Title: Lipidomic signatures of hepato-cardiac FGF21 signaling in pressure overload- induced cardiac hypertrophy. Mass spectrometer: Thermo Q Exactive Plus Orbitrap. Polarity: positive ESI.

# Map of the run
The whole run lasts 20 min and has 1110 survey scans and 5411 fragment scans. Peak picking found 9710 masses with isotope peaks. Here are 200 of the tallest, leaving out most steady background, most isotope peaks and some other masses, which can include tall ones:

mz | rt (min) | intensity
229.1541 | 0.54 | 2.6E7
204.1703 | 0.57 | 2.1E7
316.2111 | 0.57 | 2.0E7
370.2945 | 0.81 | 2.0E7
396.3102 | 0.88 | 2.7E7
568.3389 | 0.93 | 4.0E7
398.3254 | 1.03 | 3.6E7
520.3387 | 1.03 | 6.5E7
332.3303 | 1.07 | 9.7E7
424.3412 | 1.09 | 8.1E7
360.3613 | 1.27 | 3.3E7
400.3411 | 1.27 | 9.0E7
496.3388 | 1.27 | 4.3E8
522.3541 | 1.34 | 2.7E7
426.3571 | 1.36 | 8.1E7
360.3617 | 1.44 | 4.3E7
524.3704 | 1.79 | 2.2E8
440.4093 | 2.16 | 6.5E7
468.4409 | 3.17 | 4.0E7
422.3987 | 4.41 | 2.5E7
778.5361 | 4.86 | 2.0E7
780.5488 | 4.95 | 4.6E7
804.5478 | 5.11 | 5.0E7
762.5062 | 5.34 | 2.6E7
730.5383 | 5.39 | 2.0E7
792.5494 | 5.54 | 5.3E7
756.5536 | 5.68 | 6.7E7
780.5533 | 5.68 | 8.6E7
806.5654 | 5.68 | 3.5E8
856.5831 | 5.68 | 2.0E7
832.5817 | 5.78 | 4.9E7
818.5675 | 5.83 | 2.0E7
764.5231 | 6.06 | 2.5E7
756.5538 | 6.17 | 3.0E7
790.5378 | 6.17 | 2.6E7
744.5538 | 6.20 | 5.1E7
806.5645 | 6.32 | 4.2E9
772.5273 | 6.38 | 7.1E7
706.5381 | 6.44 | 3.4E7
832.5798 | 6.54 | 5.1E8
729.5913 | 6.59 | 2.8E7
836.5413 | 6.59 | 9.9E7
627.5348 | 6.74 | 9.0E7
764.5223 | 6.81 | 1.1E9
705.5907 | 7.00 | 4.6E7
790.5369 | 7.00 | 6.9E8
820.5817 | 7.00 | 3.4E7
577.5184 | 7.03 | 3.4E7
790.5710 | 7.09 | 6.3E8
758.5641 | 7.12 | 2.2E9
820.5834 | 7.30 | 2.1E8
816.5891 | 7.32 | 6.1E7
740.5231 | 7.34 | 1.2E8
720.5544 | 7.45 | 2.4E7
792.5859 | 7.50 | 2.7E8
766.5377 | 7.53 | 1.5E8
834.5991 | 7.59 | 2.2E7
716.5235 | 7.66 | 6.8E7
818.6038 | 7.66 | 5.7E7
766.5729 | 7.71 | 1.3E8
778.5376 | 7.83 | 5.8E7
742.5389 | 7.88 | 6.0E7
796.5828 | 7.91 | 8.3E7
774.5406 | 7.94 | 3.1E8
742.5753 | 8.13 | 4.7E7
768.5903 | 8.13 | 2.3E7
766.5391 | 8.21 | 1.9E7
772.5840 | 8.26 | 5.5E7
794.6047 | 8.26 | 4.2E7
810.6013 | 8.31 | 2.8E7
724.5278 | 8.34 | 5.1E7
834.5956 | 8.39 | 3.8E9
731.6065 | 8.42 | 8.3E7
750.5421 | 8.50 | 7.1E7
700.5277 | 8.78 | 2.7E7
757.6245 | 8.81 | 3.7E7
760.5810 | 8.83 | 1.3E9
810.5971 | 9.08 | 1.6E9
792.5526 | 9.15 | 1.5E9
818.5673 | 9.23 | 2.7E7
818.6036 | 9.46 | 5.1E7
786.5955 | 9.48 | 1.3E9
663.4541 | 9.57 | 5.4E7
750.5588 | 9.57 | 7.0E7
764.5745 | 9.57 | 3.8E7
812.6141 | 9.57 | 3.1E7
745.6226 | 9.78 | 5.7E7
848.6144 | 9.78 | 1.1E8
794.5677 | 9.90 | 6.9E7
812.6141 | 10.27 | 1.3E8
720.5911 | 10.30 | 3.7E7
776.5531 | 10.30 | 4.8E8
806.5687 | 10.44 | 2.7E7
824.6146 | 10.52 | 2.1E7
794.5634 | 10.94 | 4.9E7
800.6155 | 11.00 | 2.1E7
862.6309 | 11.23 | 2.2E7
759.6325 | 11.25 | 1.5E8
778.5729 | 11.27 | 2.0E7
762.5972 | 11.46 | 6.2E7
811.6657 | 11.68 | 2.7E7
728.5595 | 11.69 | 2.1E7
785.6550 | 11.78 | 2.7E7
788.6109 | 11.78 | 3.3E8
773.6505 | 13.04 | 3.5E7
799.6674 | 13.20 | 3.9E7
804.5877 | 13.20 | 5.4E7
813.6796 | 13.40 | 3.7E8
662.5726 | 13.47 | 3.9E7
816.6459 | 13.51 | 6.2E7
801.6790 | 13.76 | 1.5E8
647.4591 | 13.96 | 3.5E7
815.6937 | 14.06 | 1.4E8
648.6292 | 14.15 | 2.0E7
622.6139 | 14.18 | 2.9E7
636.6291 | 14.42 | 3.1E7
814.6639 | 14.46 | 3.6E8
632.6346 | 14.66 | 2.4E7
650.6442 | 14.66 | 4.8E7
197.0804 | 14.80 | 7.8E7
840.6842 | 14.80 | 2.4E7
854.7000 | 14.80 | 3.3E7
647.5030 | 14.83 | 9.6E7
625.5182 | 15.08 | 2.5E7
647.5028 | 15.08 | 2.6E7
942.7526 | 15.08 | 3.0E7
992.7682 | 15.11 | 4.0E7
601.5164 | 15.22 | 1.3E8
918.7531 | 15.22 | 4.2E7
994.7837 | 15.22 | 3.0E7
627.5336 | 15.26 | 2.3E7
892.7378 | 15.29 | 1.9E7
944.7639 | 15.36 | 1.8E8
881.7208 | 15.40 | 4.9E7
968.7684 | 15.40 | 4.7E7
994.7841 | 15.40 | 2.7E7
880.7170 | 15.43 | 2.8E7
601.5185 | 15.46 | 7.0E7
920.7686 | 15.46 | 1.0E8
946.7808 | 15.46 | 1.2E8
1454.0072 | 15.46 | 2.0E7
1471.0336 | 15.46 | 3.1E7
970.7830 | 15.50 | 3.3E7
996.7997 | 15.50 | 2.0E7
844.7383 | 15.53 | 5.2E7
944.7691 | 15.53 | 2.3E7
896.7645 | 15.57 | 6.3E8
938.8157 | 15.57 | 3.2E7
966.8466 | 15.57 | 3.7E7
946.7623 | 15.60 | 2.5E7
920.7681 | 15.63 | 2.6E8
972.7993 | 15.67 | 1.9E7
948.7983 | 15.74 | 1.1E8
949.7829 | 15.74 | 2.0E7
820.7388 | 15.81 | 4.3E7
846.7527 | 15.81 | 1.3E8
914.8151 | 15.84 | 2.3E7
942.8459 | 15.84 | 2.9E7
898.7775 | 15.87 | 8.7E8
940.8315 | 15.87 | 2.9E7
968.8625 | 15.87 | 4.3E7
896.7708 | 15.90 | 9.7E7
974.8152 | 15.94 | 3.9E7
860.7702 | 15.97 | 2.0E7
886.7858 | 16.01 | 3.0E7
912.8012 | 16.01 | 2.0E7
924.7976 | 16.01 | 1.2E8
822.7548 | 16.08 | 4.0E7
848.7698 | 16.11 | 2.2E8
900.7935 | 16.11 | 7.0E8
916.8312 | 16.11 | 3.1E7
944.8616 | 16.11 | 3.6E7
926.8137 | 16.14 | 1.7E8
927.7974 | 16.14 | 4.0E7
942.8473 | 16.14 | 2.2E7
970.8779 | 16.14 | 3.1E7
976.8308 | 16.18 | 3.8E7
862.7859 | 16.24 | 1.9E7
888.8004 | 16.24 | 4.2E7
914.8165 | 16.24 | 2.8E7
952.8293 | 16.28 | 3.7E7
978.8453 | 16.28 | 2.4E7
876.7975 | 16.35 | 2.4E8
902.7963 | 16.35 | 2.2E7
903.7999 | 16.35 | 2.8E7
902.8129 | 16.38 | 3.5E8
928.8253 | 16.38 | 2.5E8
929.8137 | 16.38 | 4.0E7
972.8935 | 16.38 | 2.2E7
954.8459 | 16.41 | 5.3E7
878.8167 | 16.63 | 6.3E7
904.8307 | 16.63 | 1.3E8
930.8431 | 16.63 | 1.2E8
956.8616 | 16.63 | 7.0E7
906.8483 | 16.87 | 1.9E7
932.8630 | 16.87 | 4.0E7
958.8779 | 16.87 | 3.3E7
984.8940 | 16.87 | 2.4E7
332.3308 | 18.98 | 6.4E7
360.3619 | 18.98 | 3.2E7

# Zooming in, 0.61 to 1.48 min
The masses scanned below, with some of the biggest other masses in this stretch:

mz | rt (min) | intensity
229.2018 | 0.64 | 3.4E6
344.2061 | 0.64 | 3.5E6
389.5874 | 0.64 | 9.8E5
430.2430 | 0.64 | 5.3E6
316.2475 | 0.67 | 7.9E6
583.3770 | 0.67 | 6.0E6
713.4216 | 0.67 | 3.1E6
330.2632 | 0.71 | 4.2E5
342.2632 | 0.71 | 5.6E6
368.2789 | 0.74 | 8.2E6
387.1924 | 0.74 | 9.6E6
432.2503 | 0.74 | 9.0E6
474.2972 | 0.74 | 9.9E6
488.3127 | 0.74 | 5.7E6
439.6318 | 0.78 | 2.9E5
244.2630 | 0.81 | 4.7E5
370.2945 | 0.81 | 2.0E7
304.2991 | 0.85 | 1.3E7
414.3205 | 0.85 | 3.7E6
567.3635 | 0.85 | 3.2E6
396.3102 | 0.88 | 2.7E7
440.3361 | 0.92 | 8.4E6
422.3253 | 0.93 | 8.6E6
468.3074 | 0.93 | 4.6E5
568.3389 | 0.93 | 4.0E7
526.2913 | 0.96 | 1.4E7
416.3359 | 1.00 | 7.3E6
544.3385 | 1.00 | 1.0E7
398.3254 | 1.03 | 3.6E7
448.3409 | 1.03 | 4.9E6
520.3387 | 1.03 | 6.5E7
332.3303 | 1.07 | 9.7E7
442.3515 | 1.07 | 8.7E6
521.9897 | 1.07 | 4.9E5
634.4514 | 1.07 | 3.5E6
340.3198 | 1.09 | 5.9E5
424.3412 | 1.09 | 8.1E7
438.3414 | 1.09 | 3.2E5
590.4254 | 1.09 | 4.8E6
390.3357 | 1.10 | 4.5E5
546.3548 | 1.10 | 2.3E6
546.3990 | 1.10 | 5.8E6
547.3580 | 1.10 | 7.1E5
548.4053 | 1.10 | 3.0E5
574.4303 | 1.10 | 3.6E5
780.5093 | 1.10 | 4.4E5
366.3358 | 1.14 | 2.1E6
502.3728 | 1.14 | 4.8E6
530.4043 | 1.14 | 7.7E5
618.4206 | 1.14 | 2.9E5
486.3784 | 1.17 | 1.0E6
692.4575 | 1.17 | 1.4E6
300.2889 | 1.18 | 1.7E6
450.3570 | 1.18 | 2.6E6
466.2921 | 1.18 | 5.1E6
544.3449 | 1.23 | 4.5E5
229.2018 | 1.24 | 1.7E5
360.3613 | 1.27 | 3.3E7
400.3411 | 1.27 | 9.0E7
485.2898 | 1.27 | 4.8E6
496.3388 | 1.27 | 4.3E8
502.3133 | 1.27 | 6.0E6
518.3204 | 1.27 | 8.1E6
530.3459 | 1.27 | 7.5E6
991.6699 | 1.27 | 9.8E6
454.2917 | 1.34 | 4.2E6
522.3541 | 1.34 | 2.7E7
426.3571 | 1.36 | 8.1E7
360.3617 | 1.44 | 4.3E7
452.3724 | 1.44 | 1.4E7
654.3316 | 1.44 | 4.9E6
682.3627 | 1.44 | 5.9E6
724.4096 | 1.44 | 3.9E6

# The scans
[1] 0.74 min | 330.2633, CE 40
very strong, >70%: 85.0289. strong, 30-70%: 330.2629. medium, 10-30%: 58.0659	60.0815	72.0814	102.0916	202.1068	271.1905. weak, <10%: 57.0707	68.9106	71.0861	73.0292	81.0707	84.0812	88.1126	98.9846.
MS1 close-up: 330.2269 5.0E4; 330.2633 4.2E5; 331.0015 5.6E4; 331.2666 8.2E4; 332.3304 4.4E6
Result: [M+H]+ of CAR 11:0, C18H35NO4 (rule-based lipid annotation). The spectrum gives chain length, not branching or attachment site.
Annotated peaks: 330.2629 C18H36NO4+ precursor; 271.1905 C15H27O4+ loss of C3H9N; 202.1068 C9H16NO4+; 102.0916 C5H12NO+; 88.1126 C5H14N+; 85.0289 C4H5O2+; 84.0812 C5H10N+; 81.0707 C6H9+; 73.0292 C3H5O2+; 72.0814 C4H10N+; 71.0861 C5H11+; 60.0815 C3H10N+; 58.0659 C3H8N+; 57.0707 C4H9+

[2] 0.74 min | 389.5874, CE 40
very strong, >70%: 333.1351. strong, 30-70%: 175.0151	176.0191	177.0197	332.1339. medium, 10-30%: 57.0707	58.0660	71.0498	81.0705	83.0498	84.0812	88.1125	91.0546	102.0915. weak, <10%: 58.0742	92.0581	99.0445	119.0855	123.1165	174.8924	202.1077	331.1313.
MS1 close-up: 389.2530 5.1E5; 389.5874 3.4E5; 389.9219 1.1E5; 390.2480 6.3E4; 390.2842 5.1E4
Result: By mass alone: 123.1165 C9H15+, 119.0855 C9H11+, 91.0546 C7H7+, 88.1125 C5H14N+, 84.0812 C5H10N+, 83.0498 C5H7O+, 81.0705 C6H9+, 71.0498 C4H7O+, 58.0660 C3H8N+, 57.0707 C4H9+. The spectrum may be mixed.

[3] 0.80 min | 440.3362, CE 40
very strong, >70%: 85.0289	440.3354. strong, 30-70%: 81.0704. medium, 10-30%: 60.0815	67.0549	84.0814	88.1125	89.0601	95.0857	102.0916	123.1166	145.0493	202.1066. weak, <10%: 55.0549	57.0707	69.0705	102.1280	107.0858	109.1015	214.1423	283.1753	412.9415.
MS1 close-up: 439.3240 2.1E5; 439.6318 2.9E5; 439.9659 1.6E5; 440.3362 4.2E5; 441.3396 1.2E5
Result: Ion formula probably C25H46NO5+. The spectrum may be mixed.
Annotated peaks: 440.3354 C25H46NO5+ precursor; 145.0493 C6H9O4+; 123.1166 C9H15+; 109.1015 C8H13+; 107.0858 C8H11+; 102.1280 C6H16N+; 102.0916 C5H12NO+; 95.0857 C7H11+; 88.1125 C5H14N+; 85.0289 C4H5O2+; 84.0814 C5H10N+; 81.0704 C6H9+; 69.0705 C5H9+; 67.0549 C5H7+; 60.0815 C3H10N+; 57.0707 C4H9+; 55.0549 C4H7+

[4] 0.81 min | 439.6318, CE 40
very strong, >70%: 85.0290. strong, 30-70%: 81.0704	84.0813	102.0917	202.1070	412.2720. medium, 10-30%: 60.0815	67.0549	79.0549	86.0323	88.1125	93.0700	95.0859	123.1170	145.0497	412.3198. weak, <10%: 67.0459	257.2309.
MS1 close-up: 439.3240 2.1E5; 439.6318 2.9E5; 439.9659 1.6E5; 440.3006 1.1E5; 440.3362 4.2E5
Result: By mass alone: 123.1170 C9H15+, 95.0859 C7H11+, 93.0700 C7H9+, 88.1125 C5H14N+, 85.0290 C4H5O2+, 84.0813 C5H10N+, 81.0704 C6H9+, 79.0549 C6H7+, 67.0549 C5H7+, 60.0815 C3H10N+. The spectrum may be mixed.

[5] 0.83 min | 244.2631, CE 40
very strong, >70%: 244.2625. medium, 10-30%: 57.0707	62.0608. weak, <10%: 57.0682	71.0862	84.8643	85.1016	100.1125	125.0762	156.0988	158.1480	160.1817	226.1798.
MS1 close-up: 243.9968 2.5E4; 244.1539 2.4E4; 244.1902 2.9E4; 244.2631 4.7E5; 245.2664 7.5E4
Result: Ion formula probably C15H34NO+.
Annotated peaks: 244.2625 C15H34NO+ precursor; 100.1125 C6H14N+; 85.1016 C6H13+; 71.0862 C5H11+; 62.0608 C2H8NO+; 57.0707 C4H9+
Chance of each structure for C15H33NO [M+H]+: 2-(tridecan-2-ylamino)ethanol, CCCCCCCCCCCC(C)NCCO 0.13; not listed 0.87

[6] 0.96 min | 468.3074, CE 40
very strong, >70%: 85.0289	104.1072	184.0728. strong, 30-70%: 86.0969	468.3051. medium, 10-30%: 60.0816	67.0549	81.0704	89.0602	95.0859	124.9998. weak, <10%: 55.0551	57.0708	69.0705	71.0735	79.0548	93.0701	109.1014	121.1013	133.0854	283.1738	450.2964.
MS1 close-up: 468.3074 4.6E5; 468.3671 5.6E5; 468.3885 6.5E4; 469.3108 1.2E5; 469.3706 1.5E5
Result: The ion is C22H47NO7P+. A better scan would help confirm this. The spectrum may be mixed.
Annotated peaks: 468.3051 C22H47NO7P+ precursor; 450.2964 C22H45NO6P+ loss of H2O; 133.0854 C6H13O3+; 124.9998 C2H6O4P+; 121.1013 C9H13+; 109.1014 C8H13+; 104.1072 C5H14NO+; 95.0859 C7H11+; 93.0701 C7H9+; 89.0602 C4H9O2+; 86.0969 C5H12N+; 85.0289 C4H5O2+; 81.0704 C6H9+; 79.0548 C6H7+; 69.0705 C5H9+; 67.0549 C5H7+; 60.0816 C3H10N+; 57.0708 C4H9+; 55.0551 C4H7+

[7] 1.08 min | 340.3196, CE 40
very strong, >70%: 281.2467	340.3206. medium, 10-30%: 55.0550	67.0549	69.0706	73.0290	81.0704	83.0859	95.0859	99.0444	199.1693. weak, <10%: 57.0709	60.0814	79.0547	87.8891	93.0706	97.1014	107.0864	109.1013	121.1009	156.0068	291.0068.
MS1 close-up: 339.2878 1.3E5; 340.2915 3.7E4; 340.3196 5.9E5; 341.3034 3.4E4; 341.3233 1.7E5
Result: Probably FA 16:1 ester of choline, C21H42NO2, as [M]+.
Annotated peaks: 340.3206 C21H42NO2+ precursor; 281.2467 C18H33O2+ loss of C3H9N; 199.1693 C12H23O2+; 121.1009 C9H13+; 99.0444 C5H7O2+; 95.0859 C7H11+; 93.0706 C7H9+; 83.0859 C6H11+; 81.0704 C6H9+; 79.0547 C6H7+; 73.0290 C3H5O2+; 69.0706 C5H9+; 67.0549 C5H7+; 60.0814 C3H10N+; 55.0550 C4H7+

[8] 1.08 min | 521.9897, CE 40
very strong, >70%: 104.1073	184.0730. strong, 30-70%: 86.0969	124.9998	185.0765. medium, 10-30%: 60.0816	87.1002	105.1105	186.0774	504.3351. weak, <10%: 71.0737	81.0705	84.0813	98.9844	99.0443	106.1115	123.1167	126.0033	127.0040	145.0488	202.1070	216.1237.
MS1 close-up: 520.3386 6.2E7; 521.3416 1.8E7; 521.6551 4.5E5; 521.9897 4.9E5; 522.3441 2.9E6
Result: By mass alone: 127.0040 C5H3O4+, 123.1167 C9H15+, 104.1073 C5H14NO+, 86.0969 C5H12N+, 84.0813 C5H10N+, 81.0705 C6H9+, 60.0816 C3H10N+. The spectrum may be mixed.

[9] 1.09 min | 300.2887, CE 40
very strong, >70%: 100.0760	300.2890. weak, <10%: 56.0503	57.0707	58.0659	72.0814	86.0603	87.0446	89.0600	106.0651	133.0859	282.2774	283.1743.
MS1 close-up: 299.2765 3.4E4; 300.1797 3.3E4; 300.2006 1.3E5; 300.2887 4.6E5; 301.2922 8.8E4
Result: Probably SPB 18:1;O2, C18H37NO2, as [M+H]+.
Annotated peaks: 300.2890 C18H38NO2+ precursor; 100.0760 C5H10NO+

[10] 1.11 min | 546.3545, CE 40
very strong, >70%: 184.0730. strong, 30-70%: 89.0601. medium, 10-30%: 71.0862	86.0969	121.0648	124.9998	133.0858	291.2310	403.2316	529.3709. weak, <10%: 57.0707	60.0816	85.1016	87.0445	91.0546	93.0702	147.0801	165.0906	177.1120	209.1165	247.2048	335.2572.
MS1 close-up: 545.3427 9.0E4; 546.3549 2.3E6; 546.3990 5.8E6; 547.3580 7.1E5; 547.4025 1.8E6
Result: Likely formula C28H52NO7P ([M+H]+, ion C28H53NO7P+). The spectrum may be mixed.
Annotated peaks: 291.2310 C19H31O2+; 247.2048 C17H27O+; 165.0906 C10H13O2+; 124.9998 C2H6O4P+; 121.0648 C8H9O+; 91.0546 C7H7+; 86.0969 C5H12N+; 85.1016 C6H13+; 71.0862 C5H11+; 60.0816 C3H10N+; 57.0707 C4H9+

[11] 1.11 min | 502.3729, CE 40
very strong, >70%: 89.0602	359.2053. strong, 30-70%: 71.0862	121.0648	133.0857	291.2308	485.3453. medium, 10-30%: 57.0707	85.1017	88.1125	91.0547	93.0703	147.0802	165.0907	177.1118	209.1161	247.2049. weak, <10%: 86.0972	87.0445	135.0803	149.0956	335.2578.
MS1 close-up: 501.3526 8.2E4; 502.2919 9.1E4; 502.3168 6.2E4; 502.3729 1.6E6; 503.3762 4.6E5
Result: Likely formula C27H48O7 ([M+NH4]+, ion C27H52NO7+).
Annotated peaks: 359.2053 C18H31O7+; 247.2049 C17H27O+; 165.0907 C10H13O2+; 149.0956 C10H13O+; 147.0802 C10H11O+; 135.0803 C9H11O+; 121.0648 C8H9O+; 93.0703 C7H9+; 91.0547 C7H7+; 87.0445 C4H7O2+; 85.1017 C6H13+; 71.0862 C5H11+; 57.0707 C4H9+
Chance of each structure for C27H48O7 [M+NH4]+: CCCCCCC(C)(C)c1ccc(OCCOCCOCCOCCOCCOCCO)cc1 0.21; CCCCCCCCCc1ccc(OCCOCCOCCOCCOCCOCCO)cc1 0.14; not listed 0.65

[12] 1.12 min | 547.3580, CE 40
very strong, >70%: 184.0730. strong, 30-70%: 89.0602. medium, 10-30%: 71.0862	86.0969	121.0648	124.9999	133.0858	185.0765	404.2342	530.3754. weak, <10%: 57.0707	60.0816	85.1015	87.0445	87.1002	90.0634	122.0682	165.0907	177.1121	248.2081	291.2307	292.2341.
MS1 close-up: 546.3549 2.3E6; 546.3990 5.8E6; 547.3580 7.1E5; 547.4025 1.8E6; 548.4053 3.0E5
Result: Tentatively the lipid PC 20:1 (C28H54NO8P, [M+H-H2O]+). What was isolated is the M+1 isotope of that ion. The spectrum may be mixed.

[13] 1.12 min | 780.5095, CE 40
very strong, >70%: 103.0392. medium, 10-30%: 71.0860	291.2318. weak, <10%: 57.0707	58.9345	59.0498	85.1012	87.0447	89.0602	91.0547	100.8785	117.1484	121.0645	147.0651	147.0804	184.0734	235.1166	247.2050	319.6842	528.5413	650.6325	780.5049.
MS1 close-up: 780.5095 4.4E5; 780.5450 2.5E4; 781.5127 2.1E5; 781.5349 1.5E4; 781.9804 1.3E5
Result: [M+NH4]+ of C39H70O14; best candidate, uncertain: CCCCCCCCCc1ccc(OCCOCCOCCOCCOCCOCCOCCOCCOCCOCCOCCOCC(=O)O)cc1.
Annotated peaks: 780.5049 C39H74NO14+ precursor; 291.2318 C19H31O2+; 247.2050 C17H27O+; 147.0804 C10H11O+; 147.0651 C6H11O4+; 121.0645 C8H9O+; 103.0392 C4H7O3+; 91.0547 C7H7+; 89.0602 C4H9O2+; 87.0447 C4H7O2+; 71.0860 C5H11+; 59.0498 C3H7O+; 57.0707 C4H9+
Chance of each structure for C39H70O14 [M+NH4]+: CCCCCCCCCc1ccc(OCCOCCOCCOCCOCCOCCOCCOCCOCCOCCOCCOCC(=O)O)cc1 0.67; not listed 0.33

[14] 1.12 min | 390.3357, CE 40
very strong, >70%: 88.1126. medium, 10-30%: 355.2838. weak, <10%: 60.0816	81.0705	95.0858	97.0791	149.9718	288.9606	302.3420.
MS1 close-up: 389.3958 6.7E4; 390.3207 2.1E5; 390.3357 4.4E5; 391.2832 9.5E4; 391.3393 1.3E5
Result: Ion formula probably C25H44NO2+.
Annotated peaks: 95.0858 C7H11+; 88.1126 C5H14N+; 81.0705 C6H9+; 60.0816 C3H10N+

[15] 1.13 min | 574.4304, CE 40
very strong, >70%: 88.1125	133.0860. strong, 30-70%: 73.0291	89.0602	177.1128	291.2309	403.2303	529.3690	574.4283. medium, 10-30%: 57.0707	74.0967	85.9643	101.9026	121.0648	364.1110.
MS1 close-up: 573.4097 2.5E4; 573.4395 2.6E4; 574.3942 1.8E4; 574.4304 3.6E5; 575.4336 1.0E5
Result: By mass alone: 89.0602 C4H9O2+, 88.1125 C5H14N+, 74.0967 C4H12N+, 73.0291 C3H5O2+, 57.0707 C4H9+.

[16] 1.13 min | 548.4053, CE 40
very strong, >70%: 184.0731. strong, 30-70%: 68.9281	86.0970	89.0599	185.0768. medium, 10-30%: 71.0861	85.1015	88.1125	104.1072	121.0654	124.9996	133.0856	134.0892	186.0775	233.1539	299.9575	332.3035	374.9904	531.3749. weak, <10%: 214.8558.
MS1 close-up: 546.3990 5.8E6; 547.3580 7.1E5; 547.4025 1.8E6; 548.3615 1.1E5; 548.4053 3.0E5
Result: By mass alone: 121.0654 C8H9O+, 104.1072 C5H14NO+, 89.0599 C4H9O2+, 88.1125 C5H14N+, 86.0970 C5H12N+, 85.1015 C6H13+, 71.0861 C5H11+.

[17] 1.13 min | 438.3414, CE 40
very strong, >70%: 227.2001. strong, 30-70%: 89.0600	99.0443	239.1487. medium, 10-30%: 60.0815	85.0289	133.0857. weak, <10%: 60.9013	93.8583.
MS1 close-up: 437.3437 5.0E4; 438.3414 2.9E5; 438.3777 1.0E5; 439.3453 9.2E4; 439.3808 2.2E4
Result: [M+NH4]+ of C22H44O7; probably CCCCCCCCCCCC(=O)OCCOCCOCCOCCOCCO or a near isomer. A better scan would help confirm this.
Annotated peaks: 239.1487 C10H23O6+; 227.2001 C14H27O2+; 133.0857 C6H13O3+; 99.0443 C5H7O2+; 89.0600 C4H9O2+; 85.0289 C4H5O2+

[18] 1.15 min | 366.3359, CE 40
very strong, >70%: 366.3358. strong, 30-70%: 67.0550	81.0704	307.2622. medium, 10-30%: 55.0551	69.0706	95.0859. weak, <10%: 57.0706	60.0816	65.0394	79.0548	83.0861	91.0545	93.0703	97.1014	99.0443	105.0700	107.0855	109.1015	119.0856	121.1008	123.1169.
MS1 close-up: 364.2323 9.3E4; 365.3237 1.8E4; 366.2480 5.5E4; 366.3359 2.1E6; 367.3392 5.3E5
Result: Tentatively the lipid FA 18:2 ester of choline (C23H44NO2, [M]+).
Annotated peaks: 366.3358 C23H44NO2+ precursor; 307.2622 C20H35O2+ loss of C3H9N; 123.1169 C9H15+; 109.1015 C8H13+; 107.0855 C8H11+; 105.0700 C8H9+; 95.0859 C7H11+; 93.0703 C7H9+; 91.0545 C7H7+; 83.0861 C6H11+; 81.0704 C6H9+; 79.0548 C6H7+; 69.0706 C5H9+; 67.0550 C5H7+; 60.0816 C3H10N+; 55.0551 C4H7+

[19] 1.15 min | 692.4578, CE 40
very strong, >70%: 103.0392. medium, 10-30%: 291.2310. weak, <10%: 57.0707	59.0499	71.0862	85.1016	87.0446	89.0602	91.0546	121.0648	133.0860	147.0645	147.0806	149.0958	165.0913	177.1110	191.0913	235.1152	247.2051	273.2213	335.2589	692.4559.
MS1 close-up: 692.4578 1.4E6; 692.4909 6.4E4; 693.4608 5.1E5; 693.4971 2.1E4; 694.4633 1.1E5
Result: [M+NH4]+ of C35H62O12; a weak lead is CCCCCCCCCc1ccc(OCCOCCOCCOCCOCCOCCOCCOCCOCCOCC(=O)O)cc1 or something close to it.
Annotated peaks: 692.4559 C35H66NO12+ precursor; 291.2310 C19H31O2+; 247.2051 C17H27O+; 147.0806 C10H11O+; 121.0648 C8H9O+; 103.0392 C4H7O3+; 91.0546 C7H7+; 89.0602 C4H9O2+; 87.0446 C4H7O2+; 85.1016 C6H13+; 71.0862 C5H11+; 59.0499 C3H7O+; 57.0707 C4H9+
Chance of each structure for C35H62O12 [M+NH4]+: CCCCCCCCCc1ccc(OCCOCCOCCOCCOCCOCCOCCOCCOCCOCC(=O)O)cc1 0.42; CCC(C)CCC(CC)c1ccc(OCCOCCOCCOCCOCCOCCOCCOCCOCCOCC(=O)O)cc1 0.06; not listed 0.52

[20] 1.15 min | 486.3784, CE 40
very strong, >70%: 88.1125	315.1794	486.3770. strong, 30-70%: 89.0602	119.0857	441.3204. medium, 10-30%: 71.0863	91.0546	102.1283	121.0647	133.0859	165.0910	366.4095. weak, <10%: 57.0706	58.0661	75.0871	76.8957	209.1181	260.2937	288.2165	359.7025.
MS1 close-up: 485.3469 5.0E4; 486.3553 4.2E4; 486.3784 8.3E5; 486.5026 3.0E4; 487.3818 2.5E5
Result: Ion formula probably C27H52NO6+.
Annotated peaks: 486.3770 C27H52NO6+ precursor; 441.3204 C25H45O6+ loss of C2H7N; 315.1794 C16H27O6+; 288.2165 C15H30NO4+; 209.1181 C12H17O3+; 165.0910 C10H13O2+; 121.0647 C8H9O+; 119.0857 C9H11+; 91.0546 C7H7+; 71.0863 C5H11+; 57.0706 C4H9+

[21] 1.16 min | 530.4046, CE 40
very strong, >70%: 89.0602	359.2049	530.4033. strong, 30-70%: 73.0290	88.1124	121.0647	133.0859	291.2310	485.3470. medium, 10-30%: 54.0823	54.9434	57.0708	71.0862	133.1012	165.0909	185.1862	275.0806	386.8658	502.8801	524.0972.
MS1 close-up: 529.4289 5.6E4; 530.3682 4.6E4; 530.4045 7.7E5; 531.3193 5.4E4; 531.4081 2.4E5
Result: The ion is C29H56NO7+. A better scan would help confirm this.
Annotated peaks: 530.4033 C29H56NO7+ precursor; 485.3470 C27H49O7+ loss of C2H7N; 291.2310 C19H31O2+; 165.0909 C10H13O2+; 133.1012 C10H13+; 121.0647 C8H9O+; 73.0290 C3H5O2+; 71.0862 C5H11+; 57.0708 C4H9+

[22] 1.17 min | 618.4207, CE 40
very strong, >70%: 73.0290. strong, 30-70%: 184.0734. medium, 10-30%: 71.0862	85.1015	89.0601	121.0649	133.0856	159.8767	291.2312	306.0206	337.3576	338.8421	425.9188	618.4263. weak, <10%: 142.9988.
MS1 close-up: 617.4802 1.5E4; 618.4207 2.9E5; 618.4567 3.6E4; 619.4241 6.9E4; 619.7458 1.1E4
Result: By mass alone: 142.9988 C5H3O5+, 89.0601 C4H9O2+, 85.1015 C6H13+, 73.0290 C3H5O2+, 71.0862 C5H11+.

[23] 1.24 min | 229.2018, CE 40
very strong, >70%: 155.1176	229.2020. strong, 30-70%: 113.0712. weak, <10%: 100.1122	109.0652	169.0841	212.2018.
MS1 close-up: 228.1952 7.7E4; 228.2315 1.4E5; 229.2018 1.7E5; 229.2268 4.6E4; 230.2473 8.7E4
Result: Likely formula C11H24N4O ([M+H]+, ion C11H25N4O+). A better scan would help confirm this.
Annotated peaks: 229.2020 C11H25N4O+ precursor; 155.1176 C8H15N2O+ loss of C3H10N2; 113.0712 C5H9N2O+; 109.0652 C7H9O+; 100.1122 C6H14N+
Chance of each structure for C11H24N4O [M+H]+: NCCCNCCCCN1CCCNC1=O (in silico) 0.14; N-(3-aminopropyl)-N'-(3-isocyanatopropyl)butane-1,4-diamine, NCCCNCCCCNCCCN=C=O 0.03; not listed 0.83

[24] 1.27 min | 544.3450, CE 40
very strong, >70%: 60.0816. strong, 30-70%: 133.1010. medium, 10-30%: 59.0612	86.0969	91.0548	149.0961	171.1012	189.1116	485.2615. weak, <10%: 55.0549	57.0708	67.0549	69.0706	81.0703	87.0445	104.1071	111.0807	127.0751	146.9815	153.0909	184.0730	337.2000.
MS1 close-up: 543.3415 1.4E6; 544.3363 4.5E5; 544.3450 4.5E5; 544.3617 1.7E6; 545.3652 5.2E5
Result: By mass alone: 133.1010 C10H13+, 104.1071 C5H14NO+, 91.0548 C7H7+, 87.0445 C4H7O2+, 86.0969 C5H12N+, 60.0816 C3H10N+, 59.0612 C2H7N2+, 57.0708 C4H9+. The spectrum may be mixed.

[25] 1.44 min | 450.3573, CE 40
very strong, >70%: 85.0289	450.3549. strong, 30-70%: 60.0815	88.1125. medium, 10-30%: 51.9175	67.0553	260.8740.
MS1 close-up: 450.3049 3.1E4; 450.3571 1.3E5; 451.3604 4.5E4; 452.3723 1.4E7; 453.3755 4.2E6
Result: Candidate ion formulas, none certain: C27H48NO4+, score 0.84. Assuming C27H48NO4+: assigned ions: 88.1125 C5H14N+, 85.0289 C4H5O2+, 67.0553 C5H7+, 60.0815 C3H10N+.

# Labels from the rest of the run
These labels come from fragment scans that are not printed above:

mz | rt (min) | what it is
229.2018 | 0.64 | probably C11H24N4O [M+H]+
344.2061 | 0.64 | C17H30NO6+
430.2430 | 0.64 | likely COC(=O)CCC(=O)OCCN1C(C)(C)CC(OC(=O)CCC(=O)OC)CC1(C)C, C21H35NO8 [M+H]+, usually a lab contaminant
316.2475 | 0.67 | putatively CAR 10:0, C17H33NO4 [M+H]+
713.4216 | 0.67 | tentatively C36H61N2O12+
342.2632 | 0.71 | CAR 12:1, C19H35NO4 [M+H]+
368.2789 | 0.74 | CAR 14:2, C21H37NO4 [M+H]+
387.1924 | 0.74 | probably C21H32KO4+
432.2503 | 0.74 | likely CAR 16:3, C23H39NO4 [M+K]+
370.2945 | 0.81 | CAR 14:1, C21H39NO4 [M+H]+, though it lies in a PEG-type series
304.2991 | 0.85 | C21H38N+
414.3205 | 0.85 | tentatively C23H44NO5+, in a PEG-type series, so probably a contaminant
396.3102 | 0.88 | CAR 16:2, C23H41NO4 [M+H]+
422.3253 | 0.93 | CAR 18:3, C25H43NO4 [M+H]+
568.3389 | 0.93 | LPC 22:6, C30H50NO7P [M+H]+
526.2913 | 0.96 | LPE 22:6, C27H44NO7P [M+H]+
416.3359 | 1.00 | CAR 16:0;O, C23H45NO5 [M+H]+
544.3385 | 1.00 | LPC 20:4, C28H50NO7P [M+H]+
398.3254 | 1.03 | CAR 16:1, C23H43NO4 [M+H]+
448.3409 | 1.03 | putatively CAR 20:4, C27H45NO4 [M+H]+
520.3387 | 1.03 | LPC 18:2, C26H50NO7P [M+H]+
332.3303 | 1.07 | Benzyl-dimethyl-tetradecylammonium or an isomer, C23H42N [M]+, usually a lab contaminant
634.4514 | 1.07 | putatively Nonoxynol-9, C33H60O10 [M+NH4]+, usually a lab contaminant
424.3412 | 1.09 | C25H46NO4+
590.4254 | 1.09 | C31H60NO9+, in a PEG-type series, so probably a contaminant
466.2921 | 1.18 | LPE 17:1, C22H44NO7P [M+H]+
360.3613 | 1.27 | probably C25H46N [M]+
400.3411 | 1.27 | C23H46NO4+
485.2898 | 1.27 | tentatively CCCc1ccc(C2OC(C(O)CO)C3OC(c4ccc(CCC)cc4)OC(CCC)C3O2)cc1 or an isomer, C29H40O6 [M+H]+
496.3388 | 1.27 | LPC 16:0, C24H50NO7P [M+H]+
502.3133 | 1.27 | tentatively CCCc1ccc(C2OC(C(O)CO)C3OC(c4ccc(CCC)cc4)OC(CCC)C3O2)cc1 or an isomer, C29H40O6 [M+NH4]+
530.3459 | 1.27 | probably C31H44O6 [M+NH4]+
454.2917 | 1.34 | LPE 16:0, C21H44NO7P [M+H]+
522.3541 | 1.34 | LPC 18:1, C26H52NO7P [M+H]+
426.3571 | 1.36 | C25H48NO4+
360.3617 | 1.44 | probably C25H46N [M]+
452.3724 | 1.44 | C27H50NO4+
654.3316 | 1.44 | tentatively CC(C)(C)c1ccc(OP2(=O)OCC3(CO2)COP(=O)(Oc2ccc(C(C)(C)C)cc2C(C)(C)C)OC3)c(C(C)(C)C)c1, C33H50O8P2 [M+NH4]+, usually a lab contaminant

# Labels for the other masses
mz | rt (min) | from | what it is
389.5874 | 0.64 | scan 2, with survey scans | probably an isotope peak of 389.2530
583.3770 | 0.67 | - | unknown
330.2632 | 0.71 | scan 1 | CAR 11:0, C18H35NO4 [M+H]+
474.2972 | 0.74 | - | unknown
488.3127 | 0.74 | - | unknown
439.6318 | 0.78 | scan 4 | unknown
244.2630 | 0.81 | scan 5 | tentatively C15H34NO+
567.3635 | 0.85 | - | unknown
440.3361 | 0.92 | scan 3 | tentatively C25H46NO5+ (the spectrum may be mixed)
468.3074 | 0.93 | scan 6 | probably C22H47NO7P+ (the spectrum may be mixed)
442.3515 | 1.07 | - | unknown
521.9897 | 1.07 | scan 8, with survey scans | probably an isotope peak of 521.6550
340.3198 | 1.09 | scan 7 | likely FA 16:1 ester of choline, C21H42NO2 [M]+
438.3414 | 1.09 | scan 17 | likely CCCCCCCCCCCC(=O)OCCOCCOCCOCCOCCO or an isomer, C22H44O7 [M+NH4]+, usually a lab contaminant
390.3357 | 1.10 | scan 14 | tentatively C25H44NO2+
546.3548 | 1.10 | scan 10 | probably C28H52NO7P [M+H]+ (the spectrum may be mixed)
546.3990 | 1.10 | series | likely a PEG-type polymer or detergent, in a series 44.026 Da apart in neutral mass
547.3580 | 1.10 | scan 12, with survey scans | probably an isotope peak of 546.3548
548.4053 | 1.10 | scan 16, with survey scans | probably an isotope peak of 546.3990
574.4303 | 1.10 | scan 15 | unknown
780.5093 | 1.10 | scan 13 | tentatively CCCCCCCCCc1ccc(OCCOCCOCCOCCOCCOCCOCCOCCOCCOCCOCCOCC(=O)O)cc1, C39H70O14 [M+NH4]+, usually a lab contaminant
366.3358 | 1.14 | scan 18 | tentatively FA 18:2 ester of choline, C23H44NO2 [M]+
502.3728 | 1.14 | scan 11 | probably C27H48O7 [M+NH4]+, in a PEG-type series, so probably a contaminant
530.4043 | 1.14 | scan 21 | probably C29H56NO7+
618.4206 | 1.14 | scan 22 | unknown
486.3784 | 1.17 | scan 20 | tentatively C27H52NO6+
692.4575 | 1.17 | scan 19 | tentatively CCCCCCCCCc1ccc(OCCOCCOCCOCCOCCOCCOCCOCCOCCOCC(=O)O)cc1 or an isomer, C35H62O12 [M+NH4]+, usually a lab contaminant
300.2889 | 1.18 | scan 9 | likely SPB 18:1;O2, C18H37NO2 [M+H]+
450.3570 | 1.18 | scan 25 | unknown
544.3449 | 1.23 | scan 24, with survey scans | probably an isotope peak of 543.3415
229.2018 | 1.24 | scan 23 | probably C11H24N4O [M+H]+
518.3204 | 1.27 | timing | probably [M+Na]+ of the molecule that gives 496.3388 (LPC 16:0)
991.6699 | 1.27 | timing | probably [2M+H]+ of the molecule that gives 496.3388 (LPC 16:0)
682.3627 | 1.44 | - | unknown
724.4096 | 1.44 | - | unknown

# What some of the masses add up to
- At 1.27 min, 3 masses probably come from one molecule, LPC 16:0 (C24H50NO7P): 496.3388 [M+H]+, 518.3204 [M+Na]+ and 991.6699 [2M+H]+.